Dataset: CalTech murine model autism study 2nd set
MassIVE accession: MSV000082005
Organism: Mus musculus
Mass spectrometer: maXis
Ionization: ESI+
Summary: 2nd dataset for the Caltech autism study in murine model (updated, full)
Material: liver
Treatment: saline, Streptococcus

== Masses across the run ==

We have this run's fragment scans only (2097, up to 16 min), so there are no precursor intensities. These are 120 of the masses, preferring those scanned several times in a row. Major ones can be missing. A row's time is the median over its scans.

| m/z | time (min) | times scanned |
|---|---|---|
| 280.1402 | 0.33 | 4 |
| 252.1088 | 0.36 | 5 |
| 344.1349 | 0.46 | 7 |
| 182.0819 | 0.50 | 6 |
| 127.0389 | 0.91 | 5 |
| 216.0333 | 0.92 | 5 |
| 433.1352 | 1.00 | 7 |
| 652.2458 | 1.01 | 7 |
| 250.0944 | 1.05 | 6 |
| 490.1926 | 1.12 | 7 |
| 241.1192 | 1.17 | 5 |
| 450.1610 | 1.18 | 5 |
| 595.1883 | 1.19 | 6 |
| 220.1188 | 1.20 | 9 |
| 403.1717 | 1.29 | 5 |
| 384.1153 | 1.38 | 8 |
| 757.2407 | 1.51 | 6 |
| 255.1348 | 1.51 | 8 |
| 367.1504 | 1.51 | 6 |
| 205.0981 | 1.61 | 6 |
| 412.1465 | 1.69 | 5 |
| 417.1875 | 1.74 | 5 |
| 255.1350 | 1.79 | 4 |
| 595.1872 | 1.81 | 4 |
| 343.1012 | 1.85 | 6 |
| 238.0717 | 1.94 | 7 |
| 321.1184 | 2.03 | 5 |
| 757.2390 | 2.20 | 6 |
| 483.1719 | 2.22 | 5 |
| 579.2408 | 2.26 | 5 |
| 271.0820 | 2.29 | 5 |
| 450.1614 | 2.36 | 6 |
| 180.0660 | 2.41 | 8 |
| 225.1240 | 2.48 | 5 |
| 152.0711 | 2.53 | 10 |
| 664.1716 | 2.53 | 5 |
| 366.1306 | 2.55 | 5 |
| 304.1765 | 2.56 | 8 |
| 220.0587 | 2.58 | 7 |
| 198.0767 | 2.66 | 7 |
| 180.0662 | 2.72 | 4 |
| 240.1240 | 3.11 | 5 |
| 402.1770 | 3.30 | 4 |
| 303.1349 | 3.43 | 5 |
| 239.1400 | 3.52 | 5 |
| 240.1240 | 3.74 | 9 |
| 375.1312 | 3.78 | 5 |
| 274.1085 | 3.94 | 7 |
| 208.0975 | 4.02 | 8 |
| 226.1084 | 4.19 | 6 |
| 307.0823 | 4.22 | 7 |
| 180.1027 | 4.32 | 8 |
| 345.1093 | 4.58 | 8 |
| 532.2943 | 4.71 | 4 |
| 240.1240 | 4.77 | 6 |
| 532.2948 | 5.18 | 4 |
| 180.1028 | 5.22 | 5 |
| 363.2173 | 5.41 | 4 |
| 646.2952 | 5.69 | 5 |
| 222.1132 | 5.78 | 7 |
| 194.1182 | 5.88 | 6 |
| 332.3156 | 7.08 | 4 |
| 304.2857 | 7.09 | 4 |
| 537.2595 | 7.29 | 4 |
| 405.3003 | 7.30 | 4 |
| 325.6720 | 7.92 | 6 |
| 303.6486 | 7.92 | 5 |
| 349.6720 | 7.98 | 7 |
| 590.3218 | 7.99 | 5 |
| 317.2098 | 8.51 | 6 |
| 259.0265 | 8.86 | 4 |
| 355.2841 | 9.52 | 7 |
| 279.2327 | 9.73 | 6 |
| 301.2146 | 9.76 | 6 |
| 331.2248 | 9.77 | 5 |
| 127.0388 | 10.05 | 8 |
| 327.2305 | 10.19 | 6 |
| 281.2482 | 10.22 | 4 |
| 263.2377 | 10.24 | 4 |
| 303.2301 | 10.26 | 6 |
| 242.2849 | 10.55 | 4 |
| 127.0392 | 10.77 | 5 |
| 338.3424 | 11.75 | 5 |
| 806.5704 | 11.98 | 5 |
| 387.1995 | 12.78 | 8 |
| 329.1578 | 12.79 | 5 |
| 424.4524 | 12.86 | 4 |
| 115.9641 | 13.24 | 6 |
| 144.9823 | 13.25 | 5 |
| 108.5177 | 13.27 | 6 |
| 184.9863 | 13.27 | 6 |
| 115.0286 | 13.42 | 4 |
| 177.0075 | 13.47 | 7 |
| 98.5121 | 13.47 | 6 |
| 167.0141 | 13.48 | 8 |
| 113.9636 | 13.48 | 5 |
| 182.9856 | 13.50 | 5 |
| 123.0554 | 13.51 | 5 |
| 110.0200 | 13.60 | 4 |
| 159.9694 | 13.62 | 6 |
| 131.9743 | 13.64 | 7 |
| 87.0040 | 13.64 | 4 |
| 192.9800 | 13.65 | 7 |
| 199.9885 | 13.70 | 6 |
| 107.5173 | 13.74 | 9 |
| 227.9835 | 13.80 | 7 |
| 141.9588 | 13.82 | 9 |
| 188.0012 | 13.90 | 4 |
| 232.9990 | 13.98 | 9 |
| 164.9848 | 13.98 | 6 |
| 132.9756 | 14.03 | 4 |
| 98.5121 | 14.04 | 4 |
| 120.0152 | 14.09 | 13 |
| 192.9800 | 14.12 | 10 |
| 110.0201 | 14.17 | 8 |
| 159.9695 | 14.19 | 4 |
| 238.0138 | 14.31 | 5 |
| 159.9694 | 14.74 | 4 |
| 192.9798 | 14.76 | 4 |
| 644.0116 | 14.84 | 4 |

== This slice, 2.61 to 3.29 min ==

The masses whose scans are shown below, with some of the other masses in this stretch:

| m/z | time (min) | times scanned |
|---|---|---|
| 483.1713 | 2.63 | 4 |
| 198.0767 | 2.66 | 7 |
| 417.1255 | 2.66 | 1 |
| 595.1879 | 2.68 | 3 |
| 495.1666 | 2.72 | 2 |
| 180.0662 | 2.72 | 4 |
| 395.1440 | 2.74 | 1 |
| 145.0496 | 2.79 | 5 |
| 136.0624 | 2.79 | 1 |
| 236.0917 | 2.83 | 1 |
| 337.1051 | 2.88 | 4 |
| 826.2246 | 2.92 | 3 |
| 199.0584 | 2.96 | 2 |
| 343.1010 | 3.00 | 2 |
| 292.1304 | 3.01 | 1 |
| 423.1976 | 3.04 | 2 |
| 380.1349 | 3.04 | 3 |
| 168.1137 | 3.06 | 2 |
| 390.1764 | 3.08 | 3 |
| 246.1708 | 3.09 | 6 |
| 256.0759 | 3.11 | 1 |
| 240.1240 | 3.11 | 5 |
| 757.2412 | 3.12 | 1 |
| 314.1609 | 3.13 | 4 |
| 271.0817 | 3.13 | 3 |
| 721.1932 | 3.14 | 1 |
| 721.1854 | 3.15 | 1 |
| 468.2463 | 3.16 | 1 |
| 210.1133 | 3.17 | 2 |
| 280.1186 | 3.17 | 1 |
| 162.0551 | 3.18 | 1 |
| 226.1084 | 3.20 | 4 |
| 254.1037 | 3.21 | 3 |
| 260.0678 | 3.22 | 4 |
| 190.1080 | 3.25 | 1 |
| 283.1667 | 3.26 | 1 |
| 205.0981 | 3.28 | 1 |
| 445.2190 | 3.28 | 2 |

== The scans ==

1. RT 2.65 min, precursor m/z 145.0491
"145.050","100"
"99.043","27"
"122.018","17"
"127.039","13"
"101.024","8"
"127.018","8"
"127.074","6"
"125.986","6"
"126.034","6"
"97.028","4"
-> Composition C6H9O4+; not identified further.
Assigned peaks: 145.050 precursor; 127.039 C6H7O3+ loss of H2O; 101.024 C4H5O3+ loss of C2H4O; 99.043 C5H7O2+ loss of CH2O2; 97.028 C5H5O2+ loss of CH4O2

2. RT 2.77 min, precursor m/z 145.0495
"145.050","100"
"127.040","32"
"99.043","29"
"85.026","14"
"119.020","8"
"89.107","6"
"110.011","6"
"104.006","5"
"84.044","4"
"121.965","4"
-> Composition C6H9O4+; not identified further. A better scan would help confirm this.

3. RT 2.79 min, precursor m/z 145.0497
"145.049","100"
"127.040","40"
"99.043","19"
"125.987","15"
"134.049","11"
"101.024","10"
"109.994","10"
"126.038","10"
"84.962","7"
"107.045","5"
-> Composition C6H9O4+; not identified further.

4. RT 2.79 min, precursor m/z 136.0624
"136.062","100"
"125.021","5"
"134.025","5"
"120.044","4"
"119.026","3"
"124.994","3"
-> Ion formula probably C5H6N5+.

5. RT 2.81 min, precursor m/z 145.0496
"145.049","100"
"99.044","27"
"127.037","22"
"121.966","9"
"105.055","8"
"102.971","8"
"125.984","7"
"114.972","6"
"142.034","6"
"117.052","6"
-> Composition C6H9O4+; not identified further.

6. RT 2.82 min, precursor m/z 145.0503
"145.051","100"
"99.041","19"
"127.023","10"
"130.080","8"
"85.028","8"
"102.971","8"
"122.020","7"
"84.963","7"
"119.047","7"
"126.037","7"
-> Ion formula probably C6H9O4+.

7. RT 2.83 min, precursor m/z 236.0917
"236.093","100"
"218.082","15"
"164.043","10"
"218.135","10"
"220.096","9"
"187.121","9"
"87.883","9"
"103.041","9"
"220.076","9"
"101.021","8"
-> C12H14NO4+; most likely C12H13NO4 as [M+H]+. No structure assigned.

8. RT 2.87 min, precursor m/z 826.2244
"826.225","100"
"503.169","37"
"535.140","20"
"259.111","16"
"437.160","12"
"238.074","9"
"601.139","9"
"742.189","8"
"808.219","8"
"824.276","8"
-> Mass differences fit H2O to 808.219.

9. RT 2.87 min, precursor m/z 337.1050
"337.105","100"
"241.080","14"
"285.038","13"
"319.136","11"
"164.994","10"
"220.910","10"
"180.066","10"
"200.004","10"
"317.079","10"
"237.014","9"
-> Ion formula probably C18H18NaO5+. This ion alone may not settle the call.

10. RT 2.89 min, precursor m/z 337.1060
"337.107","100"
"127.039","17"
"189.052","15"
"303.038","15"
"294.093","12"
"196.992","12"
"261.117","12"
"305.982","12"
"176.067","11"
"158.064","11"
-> Ion formula probably C18H18NaO5+. This ion alone may not settle the call.

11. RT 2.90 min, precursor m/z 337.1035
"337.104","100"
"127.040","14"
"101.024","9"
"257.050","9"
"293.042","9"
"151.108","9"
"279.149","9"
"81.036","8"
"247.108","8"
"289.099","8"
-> Tentative formulas, best first: C15H17N2O7+ 0.26. Mass differences fit CH4S to 289.099.

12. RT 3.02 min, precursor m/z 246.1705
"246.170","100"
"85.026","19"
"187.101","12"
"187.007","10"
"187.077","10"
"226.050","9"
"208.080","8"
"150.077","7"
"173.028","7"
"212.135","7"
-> Ion formula probably C12H24NO4+. A better scan would help confirm this.

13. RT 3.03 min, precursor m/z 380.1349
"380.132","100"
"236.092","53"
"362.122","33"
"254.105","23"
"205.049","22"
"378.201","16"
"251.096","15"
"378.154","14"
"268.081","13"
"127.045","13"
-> Unassigned.

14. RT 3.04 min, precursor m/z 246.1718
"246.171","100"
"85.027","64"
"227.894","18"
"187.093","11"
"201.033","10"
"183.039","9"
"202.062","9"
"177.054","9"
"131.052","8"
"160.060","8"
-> Composition C12H24NO4+; not identified further. A better scan would help confirm this.

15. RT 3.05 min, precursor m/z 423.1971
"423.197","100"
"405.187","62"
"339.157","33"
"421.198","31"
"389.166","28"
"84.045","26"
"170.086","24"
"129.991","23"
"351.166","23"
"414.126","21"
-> Ion formula probably C17H31N2O10+. A better scan would help confirm this.
Assigned peaks: 423.197 precursor; 405.187 C17H29N2O9+ loss of H2O; 389.166 C17H27NO9+•; 351.166 C15H27O9+ loss of C2H4N2O; 339.157 C16H23N2O6+; 129.991 C4H2O5+•; 84.045 C4H6NO+

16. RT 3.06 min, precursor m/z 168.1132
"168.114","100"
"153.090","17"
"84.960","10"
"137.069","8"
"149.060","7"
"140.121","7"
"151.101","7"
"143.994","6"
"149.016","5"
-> Ion formula probably C8H14N3O+. The call may need more than this one scan.

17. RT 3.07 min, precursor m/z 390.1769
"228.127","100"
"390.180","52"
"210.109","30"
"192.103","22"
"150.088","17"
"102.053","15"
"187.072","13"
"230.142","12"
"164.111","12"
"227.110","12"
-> Not annotated.

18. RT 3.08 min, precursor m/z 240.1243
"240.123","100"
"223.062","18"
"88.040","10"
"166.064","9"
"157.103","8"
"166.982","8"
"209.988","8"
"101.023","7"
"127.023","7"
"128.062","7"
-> Low-mass fragments fit 88.040 C3H6NO2+.

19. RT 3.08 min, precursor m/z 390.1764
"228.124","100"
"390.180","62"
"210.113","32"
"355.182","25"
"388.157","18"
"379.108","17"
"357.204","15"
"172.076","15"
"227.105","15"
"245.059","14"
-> Mass differences fit C6H10O5 to 228.124, C6H12O6 to 210.113.

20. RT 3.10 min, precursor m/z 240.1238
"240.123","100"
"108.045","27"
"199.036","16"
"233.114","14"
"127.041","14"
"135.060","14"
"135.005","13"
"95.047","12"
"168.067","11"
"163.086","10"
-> Ion formula probably C12H18NO4+. A better scan would help confirm this.

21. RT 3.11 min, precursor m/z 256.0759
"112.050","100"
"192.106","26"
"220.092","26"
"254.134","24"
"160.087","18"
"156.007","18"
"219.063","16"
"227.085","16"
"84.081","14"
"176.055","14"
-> Low-mass fragments fit 112.050 C4H6N3O+, 84.081 C5H10N+.

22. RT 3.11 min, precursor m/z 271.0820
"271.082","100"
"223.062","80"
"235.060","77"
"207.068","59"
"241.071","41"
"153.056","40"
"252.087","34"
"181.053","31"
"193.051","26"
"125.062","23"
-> Ion formula probably C12H15O7+. Much of the strong signal is not assigned to this ion.

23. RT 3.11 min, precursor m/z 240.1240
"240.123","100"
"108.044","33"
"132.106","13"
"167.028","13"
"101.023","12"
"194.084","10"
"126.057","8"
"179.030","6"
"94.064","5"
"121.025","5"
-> Ion formula probably C12H18NO4+. A better scan would help confirm this.

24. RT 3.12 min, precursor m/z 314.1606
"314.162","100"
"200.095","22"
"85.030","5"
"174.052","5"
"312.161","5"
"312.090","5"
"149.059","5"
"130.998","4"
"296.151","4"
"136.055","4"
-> Mass differences fit H2O to 296.151. Low-mass fragments fit 85.030 C4H5O2+.

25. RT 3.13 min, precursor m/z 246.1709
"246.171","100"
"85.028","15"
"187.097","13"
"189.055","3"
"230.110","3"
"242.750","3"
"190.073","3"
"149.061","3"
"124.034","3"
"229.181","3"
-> Composition C12H24NO4+; not identified further.

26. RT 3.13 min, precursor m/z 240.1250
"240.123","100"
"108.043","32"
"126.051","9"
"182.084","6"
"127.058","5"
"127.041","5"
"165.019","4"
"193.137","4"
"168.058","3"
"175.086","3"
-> Ion formula probably C12H18NO4+. A better scan would help confirm this.
Assigned peaks: 240.123 precursor; 168.058 C12H8O+•; 127.041 C9H5N+•; 108.043 C6H6NO+

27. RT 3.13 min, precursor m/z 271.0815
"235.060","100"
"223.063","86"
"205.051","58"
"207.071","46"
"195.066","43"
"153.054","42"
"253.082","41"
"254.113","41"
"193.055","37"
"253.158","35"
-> Mass differences fit 2 H2O to 235.060.

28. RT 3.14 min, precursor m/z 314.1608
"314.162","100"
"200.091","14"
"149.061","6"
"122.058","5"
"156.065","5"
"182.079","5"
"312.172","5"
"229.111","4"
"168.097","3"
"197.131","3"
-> Tentative formulas, best first: C15H24NO6+ 0.27.

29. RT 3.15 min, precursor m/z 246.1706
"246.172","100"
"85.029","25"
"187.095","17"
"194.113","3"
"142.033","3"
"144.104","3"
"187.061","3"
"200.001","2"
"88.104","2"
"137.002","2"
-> Composition C12H24NO4+; not identified further.

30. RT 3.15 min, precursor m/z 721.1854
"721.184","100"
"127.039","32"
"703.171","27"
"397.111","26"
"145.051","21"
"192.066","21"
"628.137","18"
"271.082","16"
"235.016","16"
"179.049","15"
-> Tentative formulas, best first: C30H33N4O17+ 0.14.

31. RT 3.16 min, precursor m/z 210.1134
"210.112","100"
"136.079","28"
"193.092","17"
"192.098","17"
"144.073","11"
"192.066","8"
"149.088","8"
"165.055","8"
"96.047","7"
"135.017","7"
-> Composition C11H16NO3+; not identified further. A better scan would help confirm this.

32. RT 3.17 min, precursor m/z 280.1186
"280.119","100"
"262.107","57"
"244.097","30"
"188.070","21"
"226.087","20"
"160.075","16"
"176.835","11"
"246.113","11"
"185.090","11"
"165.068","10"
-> C14H18NO5+; most likely C14H17NO5 as [M+H]+. No structure assigned.

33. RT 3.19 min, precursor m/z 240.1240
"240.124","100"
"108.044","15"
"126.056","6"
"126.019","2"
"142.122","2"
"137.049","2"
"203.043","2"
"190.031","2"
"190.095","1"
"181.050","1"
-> Ion formula probably C12H18NO4+. A better scan would help confirm this.
Assigned peaks: 240.124 precursor; 181.050 C9H9O4+ loss of C3H9N; 142.122 C8H16NO+ loss of C4H2O3; 126.056 C6H8NO2+; 126.019 C5H4NO3+; 108.044 C6H6NO+

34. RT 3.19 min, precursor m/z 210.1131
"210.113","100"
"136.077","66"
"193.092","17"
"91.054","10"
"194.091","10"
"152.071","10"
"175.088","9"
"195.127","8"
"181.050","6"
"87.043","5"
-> C11H16NO3+; most likely C11H15NO3 as [M+H]+. No structure assigned.
Assigned peaks: 210.113 precursor; 152.071 C8H10NO2+ loss of C3H6O; 136.077 C8H10NO+ loss of C3H6O2; 91.054 C7H7+
Possible structures for C11H15NO3 [M+H]+ (probability): Tyrosine ethyl ester, CCOC(=O)C(N)Cc1ccc(O)cc1 0.10; something else 0.90

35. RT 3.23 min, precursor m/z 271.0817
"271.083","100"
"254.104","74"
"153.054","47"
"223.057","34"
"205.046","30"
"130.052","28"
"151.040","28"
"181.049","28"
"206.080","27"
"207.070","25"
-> Ion formula probably C12H15O7+. Much of the strong signal is not assigned to this ion.

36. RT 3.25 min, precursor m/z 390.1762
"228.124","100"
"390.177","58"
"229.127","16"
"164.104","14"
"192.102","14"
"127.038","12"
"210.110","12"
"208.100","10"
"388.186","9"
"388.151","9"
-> Ion formula probably C17H28NO9+.
Assigned peaks: 390.177 precursor; 228.124 C11H18NO4+; 192.102 C11H14NO2+; 127.038 C6H7O3+

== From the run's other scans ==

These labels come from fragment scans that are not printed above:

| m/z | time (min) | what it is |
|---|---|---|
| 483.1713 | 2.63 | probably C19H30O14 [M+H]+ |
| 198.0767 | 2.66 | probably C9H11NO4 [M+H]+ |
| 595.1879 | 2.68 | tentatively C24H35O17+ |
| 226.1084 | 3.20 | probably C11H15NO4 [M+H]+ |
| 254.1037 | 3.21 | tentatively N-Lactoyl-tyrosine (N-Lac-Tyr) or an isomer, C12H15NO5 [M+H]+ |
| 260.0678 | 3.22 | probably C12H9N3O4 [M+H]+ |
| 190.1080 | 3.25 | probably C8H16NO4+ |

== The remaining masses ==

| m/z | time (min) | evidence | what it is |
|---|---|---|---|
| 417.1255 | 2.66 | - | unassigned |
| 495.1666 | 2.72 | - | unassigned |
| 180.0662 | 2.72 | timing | probably [M+H-H2O]+ of the molecule that gives 198.0767 (C9H11NO4) |
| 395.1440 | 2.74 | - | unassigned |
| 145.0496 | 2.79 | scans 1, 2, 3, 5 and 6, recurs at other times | C6H9O4+ (perhaps background, or a peak's tail) |
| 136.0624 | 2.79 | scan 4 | tentatively C5H6N5+ |
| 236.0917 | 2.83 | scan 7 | probably C12H13NO4 [M+H]+ |
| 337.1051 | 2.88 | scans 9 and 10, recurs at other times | tentatively C18H18NaO5+ (perhaps background, or a peak's tail) |
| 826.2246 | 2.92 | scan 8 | unassigned |
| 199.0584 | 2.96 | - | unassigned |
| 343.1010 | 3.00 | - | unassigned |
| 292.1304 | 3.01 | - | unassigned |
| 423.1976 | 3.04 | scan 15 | tentatively C17H31N2O10+ |
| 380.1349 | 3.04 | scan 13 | unassigned |
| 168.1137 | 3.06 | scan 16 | tentatively C8H14N3O+ |
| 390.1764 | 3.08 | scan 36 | tentatively C17H28NO9+ |
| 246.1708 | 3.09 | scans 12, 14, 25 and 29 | tentatively C12H24NO4+ |
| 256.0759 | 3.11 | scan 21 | unassigned |
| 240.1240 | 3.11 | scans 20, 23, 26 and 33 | tentatively C12H18NO4+ |
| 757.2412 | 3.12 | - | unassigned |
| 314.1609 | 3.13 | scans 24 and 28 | unassigned |
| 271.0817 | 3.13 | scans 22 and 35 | tentatively C12H15O7+ (the spectrum may be mixed) |
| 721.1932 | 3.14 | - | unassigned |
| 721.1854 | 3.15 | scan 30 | unassigned |
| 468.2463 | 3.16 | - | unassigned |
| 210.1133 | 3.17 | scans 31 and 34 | probably C11H15NO3 [M+H]+ |
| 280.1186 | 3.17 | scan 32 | probably C14H17NO5 [M+H]+ |
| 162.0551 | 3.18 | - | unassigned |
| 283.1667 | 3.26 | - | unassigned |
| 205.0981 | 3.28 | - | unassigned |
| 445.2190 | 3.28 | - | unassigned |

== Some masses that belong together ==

- At 2.66 min, 2 masses probably come from one molecule, C9H11NO4: 198.0767 [M+H]+ and 180.0662 [M+H-H2O]+.